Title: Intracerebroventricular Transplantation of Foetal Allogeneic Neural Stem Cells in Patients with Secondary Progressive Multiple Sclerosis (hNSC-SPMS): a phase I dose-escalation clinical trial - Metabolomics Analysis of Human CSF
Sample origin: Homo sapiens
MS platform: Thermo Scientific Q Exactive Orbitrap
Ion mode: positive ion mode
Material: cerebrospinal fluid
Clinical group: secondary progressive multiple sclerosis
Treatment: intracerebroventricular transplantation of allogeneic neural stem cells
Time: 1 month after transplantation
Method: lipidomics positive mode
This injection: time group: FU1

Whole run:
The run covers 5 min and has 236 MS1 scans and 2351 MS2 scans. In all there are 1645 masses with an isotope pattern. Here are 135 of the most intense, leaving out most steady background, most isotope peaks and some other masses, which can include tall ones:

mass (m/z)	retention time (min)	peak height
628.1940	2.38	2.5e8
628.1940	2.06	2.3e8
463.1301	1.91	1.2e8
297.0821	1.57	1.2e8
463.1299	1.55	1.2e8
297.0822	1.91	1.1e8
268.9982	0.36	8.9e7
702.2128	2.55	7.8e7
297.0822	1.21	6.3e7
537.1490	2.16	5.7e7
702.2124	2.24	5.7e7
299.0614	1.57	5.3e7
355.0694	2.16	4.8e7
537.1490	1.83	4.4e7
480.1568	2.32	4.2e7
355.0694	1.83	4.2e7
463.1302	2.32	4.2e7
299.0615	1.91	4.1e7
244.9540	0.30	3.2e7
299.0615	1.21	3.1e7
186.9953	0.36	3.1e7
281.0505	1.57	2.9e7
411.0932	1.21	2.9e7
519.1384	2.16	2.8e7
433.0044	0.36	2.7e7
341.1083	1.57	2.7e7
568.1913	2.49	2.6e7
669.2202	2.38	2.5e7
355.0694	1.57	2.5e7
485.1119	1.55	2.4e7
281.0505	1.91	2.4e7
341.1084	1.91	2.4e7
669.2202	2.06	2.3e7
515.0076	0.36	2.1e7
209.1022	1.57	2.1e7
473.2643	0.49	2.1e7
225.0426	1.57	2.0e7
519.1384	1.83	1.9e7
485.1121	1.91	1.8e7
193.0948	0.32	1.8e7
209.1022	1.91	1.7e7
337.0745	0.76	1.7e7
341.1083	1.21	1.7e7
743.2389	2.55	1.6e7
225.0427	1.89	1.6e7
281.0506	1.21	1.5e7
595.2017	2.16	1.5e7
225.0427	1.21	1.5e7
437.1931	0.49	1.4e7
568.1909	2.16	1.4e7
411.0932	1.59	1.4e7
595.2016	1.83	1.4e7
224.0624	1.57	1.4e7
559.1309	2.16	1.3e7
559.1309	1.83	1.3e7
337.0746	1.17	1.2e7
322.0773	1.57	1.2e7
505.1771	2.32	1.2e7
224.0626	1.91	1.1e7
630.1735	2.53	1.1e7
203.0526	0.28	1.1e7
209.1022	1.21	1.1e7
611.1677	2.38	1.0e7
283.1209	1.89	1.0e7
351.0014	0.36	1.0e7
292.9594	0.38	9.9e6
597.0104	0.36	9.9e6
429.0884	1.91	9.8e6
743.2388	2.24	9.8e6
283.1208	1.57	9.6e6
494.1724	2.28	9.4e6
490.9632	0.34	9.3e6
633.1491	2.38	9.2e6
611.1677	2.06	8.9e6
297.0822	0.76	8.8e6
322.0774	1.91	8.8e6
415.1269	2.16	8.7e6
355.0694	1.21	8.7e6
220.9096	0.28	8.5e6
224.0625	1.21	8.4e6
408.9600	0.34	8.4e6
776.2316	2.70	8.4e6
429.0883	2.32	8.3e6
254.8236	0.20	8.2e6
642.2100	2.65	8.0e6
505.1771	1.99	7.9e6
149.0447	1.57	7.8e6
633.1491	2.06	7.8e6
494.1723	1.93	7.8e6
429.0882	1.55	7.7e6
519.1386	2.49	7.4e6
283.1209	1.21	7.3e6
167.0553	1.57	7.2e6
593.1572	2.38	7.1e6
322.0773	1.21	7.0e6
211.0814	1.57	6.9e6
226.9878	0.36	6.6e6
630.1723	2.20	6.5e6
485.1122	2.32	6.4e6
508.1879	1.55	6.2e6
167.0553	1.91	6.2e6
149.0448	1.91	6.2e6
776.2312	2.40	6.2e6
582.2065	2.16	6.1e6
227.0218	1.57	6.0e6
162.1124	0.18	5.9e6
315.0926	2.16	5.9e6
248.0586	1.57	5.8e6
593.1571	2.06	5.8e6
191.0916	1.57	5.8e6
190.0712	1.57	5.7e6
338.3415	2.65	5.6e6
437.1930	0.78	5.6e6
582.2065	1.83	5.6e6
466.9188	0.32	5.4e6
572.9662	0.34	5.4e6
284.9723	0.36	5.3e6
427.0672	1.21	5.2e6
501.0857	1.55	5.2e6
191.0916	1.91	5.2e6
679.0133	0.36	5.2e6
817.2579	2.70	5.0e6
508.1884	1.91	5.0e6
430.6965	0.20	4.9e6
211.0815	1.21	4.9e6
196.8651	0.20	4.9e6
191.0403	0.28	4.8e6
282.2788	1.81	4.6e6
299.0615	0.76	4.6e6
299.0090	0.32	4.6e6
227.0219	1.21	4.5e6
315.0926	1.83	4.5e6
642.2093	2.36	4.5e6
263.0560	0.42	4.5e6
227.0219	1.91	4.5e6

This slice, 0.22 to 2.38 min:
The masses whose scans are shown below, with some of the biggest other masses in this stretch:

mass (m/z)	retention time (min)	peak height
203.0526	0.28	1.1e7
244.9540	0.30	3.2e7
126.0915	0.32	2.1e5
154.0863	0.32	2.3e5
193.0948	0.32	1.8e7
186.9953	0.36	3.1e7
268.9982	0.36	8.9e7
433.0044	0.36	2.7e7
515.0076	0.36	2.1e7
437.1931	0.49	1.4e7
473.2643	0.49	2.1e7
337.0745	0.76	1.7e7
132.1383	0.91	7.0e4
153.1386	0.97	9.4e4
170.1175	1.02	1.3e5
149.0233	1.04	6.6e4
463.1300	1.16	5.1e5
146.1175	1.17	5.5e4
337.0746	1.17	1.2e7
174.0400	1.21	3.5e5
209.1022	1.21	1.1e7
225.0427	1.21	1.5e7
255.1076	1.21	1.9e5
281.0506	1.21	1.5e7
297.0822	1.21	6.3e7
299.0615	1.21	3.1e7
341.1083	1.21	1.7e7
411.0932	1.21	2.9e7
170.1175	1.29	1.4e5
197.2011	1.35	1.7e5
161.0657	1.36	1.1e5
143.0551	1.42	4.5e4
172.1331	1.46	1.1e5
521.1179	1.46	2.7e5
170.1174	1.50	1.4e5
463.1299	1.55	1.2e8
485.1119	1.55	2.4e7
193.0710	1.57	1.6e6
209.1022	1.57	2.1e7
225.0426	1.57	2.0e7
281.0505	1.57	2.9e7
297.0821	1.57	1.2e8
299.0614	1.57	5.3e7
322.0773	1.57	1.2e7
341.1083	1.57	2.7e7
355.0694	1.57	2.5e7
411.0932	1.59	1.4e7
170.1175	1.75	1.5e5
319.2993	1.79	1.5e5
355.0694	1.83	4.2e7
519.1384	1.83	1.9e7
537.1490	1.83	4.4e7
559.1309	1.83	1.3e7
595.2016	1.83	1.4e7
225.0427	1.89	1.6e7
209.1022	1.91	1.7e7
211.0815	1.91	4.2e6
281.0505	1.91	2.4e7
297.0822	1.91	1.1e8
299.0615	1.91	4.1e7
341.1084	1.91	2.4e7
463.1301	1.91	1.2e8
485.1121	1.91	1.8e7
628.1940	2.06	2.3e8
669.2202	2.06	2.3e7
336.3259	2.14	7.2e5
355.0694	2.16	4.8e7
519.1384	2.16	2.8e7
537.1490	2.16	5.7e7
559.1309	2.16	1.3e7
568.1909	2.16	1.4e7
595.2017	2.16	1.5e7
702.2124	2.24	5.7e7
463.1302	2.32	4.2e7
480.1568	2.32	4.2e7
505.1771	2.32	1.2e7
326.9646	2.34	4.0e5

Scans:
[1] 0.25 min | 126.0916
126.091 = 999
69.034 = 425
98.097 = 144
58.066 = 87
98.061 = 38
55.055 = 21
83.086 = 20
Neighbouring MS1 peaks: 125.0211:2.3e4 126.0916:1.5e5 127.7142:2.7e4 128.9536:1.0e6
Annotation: The ion is C7H12NO+.
Fragment ions:
- 126.091 C7H12NO+ precursor
- 98.097 C6H12N+ (loss of CO)
- 98.061 C5H8NO+ (loss of C2H4)
- 83.086 C6H11+ (loss of HNCO)
- 69.034 C4H5O+ (loss of C3H7N)
- 58.066 C3H8N+ (loss of C4H4O)
- 55.055 C4H7+ (loss of C3H5NO)

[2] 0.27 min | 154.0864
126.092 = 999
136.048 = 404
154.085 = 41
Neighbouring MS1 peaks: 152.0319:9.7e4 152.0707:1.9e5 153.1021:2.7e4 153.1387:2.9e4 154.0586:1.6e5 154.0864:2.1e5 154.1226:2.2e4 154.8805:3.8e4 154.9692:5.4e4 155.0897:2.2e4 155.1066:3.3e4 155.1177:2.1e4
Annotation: The ion is C8H12NO2+.
Ranked candidates for C8H13NO3 [M+H-H2O]+:
- 0.23 Levetiracetam acid, CCC(C(=O)O)N1CCCC1=O
- 0.77 other
Fragment ions:
- 154.085 C8H12NO2+ precursor
- 126.092 C7H12NO+ (loss of CO)

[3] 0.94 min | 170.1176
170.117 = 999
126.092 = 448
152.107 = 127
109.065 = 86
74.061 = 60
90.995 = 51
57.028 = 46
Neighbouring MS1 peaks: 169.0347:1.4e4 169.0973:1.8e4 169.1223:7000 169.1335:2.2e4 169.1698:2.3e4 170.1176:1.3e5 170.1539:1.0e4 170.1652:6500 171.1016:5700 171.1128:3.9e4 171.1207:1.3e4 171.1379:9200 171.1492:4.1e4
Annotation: The ion is C9H16NO2+.
Fragment ions:
- 170.117 C9H16NO2+ precursor
- 152.107 C9H14NO+ (loss of H2O)
- 126.092 C7H12NO+ (loss of C2H4O)
- 109.065 C7H9O+ (loss of C2H7NO)
- 74.061 C3H8NO+ (loss of C6H8O)

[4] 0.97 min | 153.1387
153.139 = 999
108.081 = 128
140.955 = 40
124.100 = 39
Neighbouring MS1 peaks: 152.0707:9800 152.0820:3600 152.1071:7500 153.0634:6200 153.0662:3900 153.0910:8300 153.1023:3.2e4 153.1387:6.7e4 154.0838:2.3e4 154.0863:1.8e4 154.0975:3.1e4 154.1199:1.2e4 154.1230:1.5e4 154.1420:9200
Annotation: The ion is C9H17N2+.
Fragment ions:
- 153.139 C9H17N2+ precursor
- 108.081 C7H10N+ (loss of C2H7N)

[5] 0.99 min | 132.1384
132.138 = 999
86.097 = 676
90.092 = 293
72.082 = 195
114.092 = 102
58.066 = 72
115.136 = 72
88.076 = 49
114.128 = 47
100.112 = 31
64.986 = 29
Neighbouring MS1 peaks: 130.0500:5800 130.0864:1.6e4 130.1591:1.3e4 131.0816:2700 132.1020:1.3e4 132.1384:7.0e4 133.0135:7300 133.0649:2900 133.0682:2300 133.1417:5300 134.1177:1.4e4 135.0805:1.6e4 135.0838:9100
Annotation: The ion is C7H18NO+. Class: Organonitrogen compounds.
Fragment ions:
- 132.138 C7H18NO+ precursor
- 114.128 C7H16N+ (loss of H2O)
- 100.112 C6H14N+ (loss of CH4O)
- 90.092 C4H12NO+ (loss of C3H6)
- 88.076 C4H10NO+ (loss of C3H8)
- 86.097 C5H12N+ (loss of C2H6O)
- 72.082 C4H10N+ (loss of C3H8O)
- 58.066 C3H8N+ (loss of C4H10O)

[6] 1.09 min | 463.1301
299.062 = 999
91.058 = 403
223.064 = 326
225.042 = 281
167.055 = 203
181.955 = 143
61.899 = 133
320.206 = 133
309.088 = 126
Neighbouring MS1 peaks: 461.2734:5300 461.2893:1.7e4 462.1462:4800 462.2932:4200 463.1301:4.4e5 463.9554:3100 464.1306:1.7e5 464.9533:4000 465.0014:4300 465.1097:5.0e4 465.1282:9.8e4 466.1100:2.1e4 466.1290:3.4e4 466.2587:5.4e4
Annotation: Likely siloxane background ion.

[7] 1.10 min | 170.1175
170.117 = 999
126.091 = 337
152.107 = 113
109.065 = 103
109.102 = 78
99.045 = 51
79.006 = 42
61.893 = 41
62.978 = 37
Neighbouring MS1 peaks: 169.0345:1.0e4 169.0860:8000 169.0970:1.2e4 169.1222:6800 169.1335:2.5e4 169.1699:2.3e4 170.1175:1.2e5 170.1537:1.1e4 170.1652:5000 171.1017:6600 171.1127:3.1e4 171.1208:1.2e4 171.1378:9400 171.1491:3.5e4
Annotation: The ion is C9H16NO2+.
Fragment ions:
- 170.117 C9H16NO2+ precursor
- 152.107 C9H14NO+ (loss of H2O)
- 126.091 C7H12NO+ (loss of C2H4O)
- 109.102 C8H13+ (loss of CH3NO2)
- 109.065 C7H9O+ (loss of C2H7NO)
- 99.045 C5H7O2+ (loss of C4H9N)

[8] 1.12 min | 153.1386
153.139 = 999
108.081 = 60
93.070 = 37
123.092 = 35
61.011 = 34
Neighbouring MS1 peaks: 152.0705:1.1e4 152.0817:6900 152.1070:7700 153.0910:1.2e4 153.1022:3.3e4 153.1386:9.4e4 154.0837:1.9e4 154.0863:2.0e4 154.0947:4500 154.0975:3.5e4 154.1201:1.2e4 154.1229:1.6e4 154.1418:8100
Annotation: The ion is C9H17N2+.
Fragment ions:
- 153.139 C9H17N2+ precursor
- 123.092 C7H11N2+ (loss of C2H6)
- 108.081 C7H10N+ (loss of C2H7N)
- 93.070 C7H9+ (loss of C2H8N2)

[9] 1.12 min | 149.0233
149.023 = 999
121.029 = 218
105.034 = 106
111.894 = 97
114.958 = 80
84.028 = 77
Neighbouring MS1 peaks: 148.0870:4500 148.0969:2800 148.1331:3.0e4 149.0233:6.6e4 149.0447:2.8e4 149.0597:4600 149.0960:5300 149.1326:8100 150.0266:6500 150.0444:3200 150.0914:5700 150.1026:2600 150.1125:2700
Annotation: The ion is C8H5O3+.
Fragment ions:
- 149.023 C8H5O3+ precursor
- 121.029 C7H5O2+ (loss of CO)
- 105.034 C7H5O+ (loss of CO2)

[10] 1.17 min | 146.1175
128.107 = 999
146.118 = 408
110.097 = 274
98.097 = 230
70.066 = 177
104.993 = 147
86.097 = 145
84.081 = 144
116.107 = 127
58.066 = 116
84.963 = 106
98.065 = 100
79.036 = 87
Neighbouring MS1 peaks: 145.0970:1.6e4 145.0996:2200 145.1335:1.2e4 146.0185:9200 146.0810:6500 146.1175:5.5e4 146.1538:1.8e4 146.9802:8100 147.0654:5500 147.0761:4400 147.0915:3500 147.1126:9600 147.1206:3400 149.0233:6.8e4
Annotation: The ion is C7H16NO2+.
Fragment ions:
- 146.118 C7H16NO2+ precursor
- 128.107 C7H14NO+ (loss of H2O)
- 116.107 C6H14NO+ (loss of CH2O)
- 110.097 C7H12N+ (loss of 2 H2O)
- 98.097 C6H12N+ (loss of CH4O2)
- 86.097 C5H12N+ (loss of C2H4O2)
- 84.081 C5H10N+ (loss of C2H6O2)
- 70.066 C4H8N+ (loss of C3H8O2)
- 58.066 C3H8N+ (loss of C4H8O2)

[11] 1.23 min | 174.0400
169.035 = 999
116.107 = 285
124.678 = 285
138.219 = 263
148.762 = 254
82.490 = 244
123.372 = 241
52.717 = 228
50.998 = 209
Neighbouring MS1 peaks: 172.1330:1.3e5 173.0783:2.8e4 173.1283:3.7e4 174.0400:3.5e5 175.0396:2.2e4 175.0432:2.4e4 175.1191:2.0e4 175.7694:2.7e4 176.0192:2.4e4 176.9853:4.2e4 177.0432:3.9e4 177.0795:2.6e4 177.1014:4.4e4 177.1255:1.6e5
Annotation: Best ion formula, uncertain: C6H8NO5+. Some main peaks are unassigned, so the spectrum may be mixed.

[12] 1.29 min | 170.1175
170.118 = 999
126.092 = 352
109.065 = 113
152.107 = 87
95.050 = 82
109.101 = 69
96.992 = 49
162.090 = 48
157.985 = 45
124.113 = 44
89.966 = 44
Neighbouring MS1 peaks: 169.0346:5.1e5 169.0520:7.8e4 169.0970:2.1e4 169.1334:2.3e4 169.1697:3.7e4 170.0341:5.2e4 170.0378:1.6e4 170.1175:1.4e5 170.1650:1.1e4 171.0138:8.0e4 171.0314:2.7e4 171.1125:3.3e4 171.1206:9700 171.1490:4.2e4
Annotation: The ion is C9H16NO2+.
Fragment ions:
- 170.118 C9H16NO2+ precursor
- 152.107 C9H14NO+ (loss of H2O)
- 126.092 C7H12NO+ (loss of C2H4O)
- 124.113 C8H14N+ (loss of CH2O2)
- 109.101 C8H13+ (loss of CH3NO2)
- 109.065 C7H9O+ (loss of C2H7NO)
- 95.050 C6H7O+ (loss of C3H9NO)

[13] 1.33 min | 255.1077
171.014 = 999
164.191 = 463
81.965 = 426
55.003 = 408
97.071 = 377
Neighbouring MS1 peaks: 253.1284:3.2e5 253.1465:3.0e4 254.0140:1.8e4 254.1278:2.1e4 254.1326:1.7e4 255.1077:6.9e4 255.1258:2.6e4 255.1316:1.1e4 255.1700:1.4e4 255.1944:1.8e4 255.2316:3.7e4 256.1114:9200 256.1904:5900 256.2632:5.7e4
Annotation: Best ion formula, uncertain: C9H19O8+. Some main peaks are unassigned, so the spectrum may be mixed. The spectrum may be mixed.

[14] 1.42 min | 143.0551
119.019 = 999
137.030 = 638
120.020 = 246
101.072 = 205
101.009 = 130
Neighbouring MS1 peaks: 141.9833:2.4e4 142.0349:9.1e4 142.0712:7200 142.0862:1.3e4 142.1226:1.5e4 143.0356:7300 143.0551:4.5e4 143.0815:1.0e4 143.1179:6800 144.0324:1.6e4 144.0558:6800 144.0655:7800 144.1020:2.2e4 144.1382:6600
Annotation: Probably not a sample metabolite as such: magnesium adduct ion, MgC5H11O3+.

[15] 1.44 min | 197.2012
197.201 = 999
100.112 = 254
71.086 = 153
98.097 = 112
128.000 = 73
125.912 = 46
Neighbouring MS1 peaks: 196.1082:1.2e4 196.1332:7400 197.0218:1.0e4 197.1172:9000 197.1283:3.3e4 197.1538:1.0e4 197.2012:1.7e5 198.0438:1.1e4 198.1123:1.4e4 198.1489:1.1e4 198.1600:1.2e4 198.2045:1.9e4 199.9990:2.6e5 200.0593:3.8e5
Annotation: The ion is C12H25N2+.
Ranked candidates for C12H26N2O [M+H-H2O]+:
- 0.13 N-(6-aminohexyl)-2,3-dimethylbutanamide, CC(C)C(C)C(=O)NCCCCCCN
- 0.87 other
Fragment ions:
- 197.201 C12H25N2+ precursor
- 100.112 C6H14N+ (loss of C6H11N)
- 98.097 C6H12N+ (loss of C6H13N)
- 71.086 C5H11+

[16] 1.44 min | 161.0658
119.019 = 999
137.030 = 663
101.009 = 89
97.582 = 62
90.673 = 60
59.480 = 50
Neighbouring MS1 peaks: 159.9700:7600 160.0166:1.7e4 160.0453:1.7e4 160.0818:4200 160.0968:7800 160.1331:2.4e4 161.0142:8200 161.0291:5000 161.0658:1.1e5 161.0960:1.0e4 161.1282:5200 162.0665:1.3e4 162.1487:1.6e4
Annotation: Probably not a sample metabolite as such: magnesium adduct ion, MgC5H13O4+.

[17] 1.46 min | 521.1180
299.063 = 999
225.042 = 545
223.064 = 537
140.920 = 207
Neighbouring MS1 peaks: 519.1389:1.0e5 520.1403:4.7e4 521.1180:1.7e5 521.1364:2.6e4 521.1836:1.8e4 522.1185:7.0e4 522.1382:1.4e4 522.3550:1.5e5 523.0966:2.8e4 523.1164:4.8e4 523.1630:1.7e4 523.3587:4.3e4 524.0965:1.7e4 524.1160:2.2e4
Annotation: Likely siloxane background ion.

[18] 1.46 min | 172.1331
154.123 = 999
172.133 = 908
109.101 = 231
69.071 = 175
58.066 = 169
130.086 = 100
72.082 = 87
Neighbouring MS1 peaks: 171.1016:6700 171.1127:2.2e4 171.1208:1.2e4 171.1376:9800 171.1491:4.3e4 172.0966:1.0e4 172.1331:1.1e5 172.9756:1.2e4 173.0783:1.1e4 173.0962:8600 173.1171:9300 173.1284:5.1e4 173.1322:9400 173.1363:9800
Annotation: The ion is C9H18NO2+.
Fragment ions:
- 172.133 C9H18NO2+ precursor
- 154.123 C9H16NO+ (loss of H2O)
- 130.086 C6H12NO2+ (loss of C3H6)
- 109.101 C8H13+ (loss of CH5NO2)
- 72.082 C4H10N+
- 69.071 C5H9+
- 58.066 C3H8N+

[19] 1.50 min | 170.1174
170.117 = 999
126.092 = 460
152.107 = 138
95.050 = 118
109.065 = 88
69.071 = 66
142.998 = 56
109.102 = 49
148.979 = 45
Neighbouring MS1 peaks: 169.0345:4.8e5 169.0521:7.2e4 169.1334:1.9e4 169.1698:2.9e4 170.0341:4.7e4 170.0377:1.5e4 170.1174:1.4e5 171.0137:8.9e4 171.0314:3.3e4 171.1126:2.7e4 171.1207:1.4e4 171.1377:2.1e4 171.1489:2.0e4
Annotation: The ion is C9H16NO2+.
Fragment ions:
- 170.117 C9H16NO2+ precursor
- 152.107 C9H14NO+ (loss of H2O)
- 126.092 C7H12NO+ (loss of C2H4O)
- 109.102 C8H13+ (loss of CH3NO2)
- 109.065 C7H9O+ (loss of C2H7NO)
- 95.050 C6H7O+ (loss of C3H9NO)
- 69.071 C5H9+

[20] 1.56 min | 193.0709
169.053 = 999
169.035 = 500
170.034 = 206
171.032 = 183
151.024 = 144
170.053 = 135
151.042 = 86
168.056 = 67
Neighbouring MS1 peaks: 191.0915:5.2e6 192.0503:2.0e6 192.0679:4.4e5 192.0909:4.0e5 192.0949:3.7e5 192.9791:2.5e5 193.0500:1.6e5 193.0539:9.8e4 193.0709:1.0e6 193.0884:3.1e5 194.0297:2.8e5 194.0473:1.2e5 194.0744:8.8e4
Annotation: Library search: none. Formula: undetermined. Precursor loses C3H6 to 151.024.

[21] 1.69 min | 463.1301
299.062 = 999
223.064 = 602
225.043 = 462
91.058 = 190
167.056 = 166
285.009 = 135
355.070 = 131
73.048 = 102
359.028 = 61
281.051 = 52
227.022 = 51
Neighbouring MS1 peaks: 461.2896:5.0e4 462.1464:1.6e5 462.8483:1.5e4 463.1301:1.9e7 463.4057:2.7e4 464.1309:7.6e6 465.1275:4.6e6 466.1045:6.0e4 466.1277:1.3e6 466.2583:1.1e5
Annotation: Likely siloxane background ion.

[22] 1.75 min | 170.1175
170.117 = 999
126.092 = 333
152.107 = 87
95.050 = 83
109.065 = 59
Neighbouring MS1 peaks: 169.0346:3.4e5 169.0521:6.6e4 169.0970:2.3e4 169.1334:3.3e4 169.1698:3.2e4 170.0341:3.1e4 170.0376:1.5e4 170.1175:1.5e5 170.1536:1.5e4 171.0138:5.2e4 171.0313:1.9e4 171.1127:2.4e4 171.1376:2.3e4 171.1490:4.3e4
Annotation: The ion is C9H16NO2+.
Fragment ions:
- 170.117 C9H16NO2+ precursor
- 152.107 C9H14NO+ (loss of H2O)
- 126.092 C7H12NO+ (loss of C2H4O)
- 109.065 C7H9O+ (loss of C2H7NO)
- 95.050 C6H7O+ (loss of C3H9NO)

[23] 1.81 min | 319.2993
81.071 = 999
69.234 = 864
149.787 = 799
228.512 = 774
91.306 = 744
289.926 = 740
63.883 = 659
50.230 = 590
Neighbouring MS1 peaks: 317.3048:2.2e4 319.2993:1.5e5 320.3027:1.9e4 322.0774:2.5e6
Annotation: Best ion formula, uncertain: C22H39O+. Some main peaks are unassigned, so the spectrum may be mixed.

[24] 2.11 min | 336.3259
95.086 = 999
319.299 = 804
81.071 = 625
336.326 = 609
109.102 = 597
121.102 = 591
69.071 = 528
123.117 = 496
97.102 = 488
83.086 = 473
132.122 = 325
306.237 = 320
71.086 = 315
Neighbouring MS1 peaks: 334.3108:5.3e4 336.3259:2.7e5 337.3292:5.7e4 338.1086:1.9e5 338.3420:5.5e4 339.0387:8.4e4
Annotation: The ion is C22H42NO+.
Fragment ions:
- 336.326 C22H42NO+ precursor
- 319.299 C22H39O+ (loss of NH3)
- 123.117 C9H15+
- 121.102 C9H13+
- 109.102 C8H13+
- 97.102 C7H13+
- 95.086 C7H11+
- 83.086 C6H11+
- 81.071 C6H9+
- 71.086 C5H11+
- 69.071 C5H9+

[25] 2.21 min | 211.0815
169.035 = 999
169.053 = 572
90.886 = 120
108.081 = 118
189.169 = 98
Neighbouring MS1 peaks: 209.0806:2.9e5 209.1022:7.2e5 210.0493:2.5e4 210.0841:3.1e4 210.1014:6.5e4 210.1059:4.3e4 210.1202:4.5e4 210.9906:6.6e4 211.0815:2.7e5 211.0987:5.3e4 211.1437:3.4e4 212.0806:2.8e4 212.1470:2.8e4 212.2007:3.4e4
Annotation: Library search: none. Formula: undetermined. Precursor loses C3H6 to 169.035.

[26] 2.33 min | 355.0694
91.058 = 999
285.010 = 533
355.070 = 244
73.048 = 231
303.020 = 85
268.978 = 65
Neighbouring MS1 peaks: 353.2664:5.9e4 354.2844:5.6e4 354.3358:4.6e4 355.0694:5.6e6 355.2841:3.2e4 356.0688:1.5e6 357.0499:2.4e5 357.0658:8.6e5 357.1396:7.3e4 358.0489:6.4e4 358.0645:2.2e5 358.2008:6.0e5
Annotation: Likely siloxane background ion.

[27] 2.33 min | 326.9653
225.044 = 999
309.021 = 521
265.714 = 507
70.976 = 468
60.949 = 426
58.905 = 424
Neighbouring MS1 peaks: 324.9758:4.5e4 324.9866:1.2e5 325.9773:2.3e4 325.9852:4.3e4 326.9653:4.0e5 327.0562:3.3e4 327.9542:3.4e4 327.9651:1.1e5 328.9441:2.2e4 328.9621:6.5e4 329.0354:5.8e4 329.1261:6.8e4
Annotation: Likely inorganic or metal-containing ion.

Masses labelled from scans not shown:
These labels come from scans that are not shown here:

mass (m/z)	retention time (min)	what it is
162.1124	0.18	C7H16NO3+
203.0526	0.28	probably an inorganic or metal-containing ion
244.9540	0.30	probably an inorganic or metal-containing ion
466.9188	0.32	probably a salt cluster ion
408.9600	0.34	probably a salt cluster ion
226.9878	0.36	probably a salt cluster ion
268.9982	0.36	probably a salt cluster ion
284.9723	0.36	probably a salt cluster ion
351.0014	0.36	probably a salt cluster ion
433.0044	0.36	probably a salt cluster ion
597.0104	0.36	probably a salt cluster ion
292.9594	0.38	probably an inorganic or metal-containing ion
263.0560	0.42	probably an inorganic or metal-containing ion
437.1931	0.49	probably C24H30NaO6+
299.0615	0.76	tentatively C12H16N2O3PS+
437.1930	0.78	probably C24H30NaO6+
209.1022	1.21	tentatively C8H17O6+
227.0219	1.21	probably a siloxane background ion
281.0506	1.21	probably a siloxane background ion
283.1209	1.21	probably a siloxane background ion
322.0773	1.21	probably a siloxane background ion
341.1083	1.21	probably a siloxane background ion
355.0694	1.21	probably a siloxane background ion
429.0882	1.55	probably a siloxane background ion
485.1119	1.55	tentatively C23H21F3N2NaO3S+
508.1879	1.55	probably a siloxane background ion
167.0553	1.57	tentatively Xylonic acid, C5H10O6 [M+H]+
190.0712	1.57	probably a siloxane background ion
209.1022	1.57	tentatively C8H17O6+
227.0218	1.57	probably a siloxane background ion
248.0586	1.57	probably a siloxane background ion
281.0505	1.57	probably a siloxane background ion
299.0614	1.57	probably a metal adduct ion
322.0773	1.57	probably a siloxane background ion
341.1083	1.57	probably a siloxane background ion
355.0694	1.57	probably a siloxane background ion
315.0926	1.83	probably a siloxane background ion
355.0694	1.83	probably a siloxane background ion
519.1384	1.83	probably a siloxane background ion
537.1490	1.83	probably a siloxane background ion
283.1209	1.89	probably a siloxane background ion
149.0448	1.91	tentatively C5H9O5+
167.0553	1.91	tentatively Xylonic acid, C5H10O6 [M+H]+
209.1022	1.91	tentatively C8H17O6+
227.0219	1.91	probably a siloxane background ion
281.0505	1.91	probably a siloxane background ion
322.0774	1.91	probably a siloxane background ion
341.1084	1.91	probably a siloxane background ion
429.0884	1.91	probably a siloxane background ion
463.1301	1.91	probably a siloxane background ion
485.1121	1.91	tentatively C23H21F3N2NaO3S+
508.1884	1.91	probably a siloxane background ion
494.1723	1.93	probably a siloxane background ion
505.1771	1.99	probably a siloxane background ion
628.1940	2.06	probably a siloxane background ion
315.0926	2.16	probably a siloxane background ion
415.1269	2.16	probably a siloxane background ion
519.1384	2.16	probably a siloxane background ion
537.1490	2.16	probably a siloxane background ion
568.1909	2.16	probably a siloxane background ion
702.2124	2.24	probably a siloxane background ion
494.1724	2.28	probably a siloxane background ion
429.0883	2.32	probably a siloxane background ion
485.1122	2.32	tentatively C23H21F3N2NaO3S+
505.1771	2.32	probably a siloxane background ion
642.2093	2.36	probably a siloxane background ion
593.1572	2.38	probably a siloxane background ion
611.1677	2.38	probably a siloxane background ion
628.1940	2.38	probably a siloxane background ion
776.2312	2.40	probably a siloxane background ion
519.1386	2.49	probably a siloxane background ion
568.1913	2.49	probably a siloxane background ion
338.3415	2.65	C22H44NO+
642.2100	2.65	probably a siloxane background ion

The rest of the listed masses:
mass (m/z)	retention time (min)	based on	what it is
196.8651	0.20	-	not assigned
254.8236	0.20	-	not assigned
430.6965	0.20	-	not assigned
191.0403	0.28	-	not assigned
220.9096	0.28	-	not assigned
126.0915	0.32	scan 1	C7H12NO+
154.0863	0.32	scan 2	C8H12NO2+
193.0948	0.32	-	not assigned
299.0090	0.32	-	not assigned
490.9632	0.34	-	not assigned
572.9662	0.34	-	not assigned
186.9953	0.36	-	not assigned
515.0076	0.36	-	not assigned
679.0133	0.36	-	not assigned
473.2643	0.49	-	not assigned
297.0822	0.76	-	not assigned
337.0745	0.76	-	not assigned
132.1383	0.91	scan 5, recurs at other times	C7H18NO+ (perhaps background, or a peak's tail)
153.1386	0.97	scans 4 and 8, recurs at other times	C9H17N2+ (perhaps background, or a peak's tail)
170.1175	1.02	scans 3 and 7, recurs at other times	C9H16NO2+ (perhaps background, or a peak's tail)
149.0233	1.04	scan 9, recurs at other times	C8H5O3+ (perhaps background, or a peak's tail)
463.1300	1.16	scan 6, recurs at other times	probably a siloxane background ion (perhaps background, or a peak's tail)
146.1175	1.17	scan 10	C7H16NO2+
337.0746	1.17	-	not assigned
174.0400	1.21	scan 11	tentatively C6H8NO5+ (the spectrum may be mixed)
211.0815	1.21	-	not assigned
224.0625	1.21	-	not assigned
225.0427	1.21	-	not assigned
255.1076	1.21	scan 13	tentatively C9H19O8+ (the spectrum may be mixed)
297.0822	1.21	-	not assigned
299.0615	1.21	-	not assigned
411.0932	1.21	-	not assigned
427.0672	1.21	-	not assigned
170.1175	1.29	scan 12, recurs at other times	C9H16NO2+ (perhaps background, or a peak's tail)
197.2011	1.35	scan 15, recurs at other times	C12H25N2+ (perhaps background, or a peak's tail)
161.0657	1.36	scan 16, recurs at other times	probably a magnesium adduct ion (perhaps background, or a peak's tail)
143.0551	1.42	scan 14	probably a magnesium adduct ion
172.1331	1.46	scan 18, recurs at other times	C9H18NO2+ (perhaps background, or a peak's tail)
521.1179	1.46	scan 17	probably a siloxane background ion
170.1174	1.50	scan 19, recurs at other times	C9H16NO2+ (perhaps background, or a peak's tail)
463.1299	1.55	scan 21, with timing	probably [M+H]+ of the molecule that gives 485.1119 (tentatively C23H21F3N2O3S)
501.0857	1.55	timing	probably [M+K]+ of the molecule that gives 485.1119 (tentatively C23H21F3N2O3S)
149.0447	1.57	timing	probably [M+H-H2O]+ of the molecule that gives 167.0553 (tentatively Xylonic acid)
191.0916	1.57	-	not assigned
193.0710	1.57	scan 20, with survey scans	probably an isotope peak of 190.0712
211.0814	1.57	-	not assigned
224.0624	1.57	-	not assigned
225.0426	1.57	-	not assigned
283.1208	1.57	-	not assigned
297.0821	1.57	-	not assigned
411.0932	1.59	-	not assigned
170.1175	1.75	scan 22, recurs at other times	C9H16NO2+ (perhaps background, or a peak's tail)
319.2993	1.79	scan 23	tentatively C22H39O+ (the spectrum may be mixed)
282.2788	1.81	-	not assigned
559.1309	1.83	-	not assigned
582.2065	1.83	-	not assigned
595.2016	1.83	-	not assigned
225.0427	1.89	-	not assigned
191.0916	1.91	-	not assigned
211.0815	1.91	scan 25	not assigned
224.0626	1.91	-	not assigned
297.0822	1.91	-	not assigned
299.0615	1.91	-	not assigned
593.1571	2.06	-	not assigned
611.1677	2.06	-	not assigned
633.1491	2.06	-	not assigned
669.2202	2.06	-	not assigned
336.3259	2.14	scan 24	C22H42NO+
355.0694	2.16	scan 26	probably a siloxane background ion
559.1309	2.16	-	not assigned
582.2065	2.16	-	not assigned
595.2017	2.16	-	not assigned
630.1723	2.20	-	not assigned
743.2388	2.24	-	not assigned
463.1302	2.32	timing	probably [M+H]+ of the molecule that gives 485.1122 (tentatively C23H21F3N2O3S)
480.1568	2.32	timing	probably [M+NH4]+ of the molecule that gives 485.1122 (tentatively C23H21F3N2O3S)
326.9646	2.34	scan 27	probably an inorganic or metal-containing ion
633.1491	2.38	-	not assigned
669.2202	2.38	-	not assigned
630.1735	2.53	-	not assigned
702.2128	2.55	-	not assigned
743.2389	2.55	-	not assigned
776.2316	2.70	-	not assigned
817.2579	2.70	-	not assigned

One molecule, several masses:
- At 1.55 min, 3 masses probably come from one molecule, C23H21F3N2O3S: 485.1119 [M+Na]+, 463.1299 [M+H]+ and 501.0857 [M+K]+.
- At 1.57 min, 2 masses probably come from one molecule, tentatively Xylonic acid (C5H10O6): 167.0553 [M+H]+ and 149.0447 [M+H-H2O]+.
- At 2.32 min, 3 masses probably come from one molecule, C23H21F3N2O3S: 485.1122 [M+Na]+, 463.1302 [M+H]+ and 480.1568 [M+NH4]+.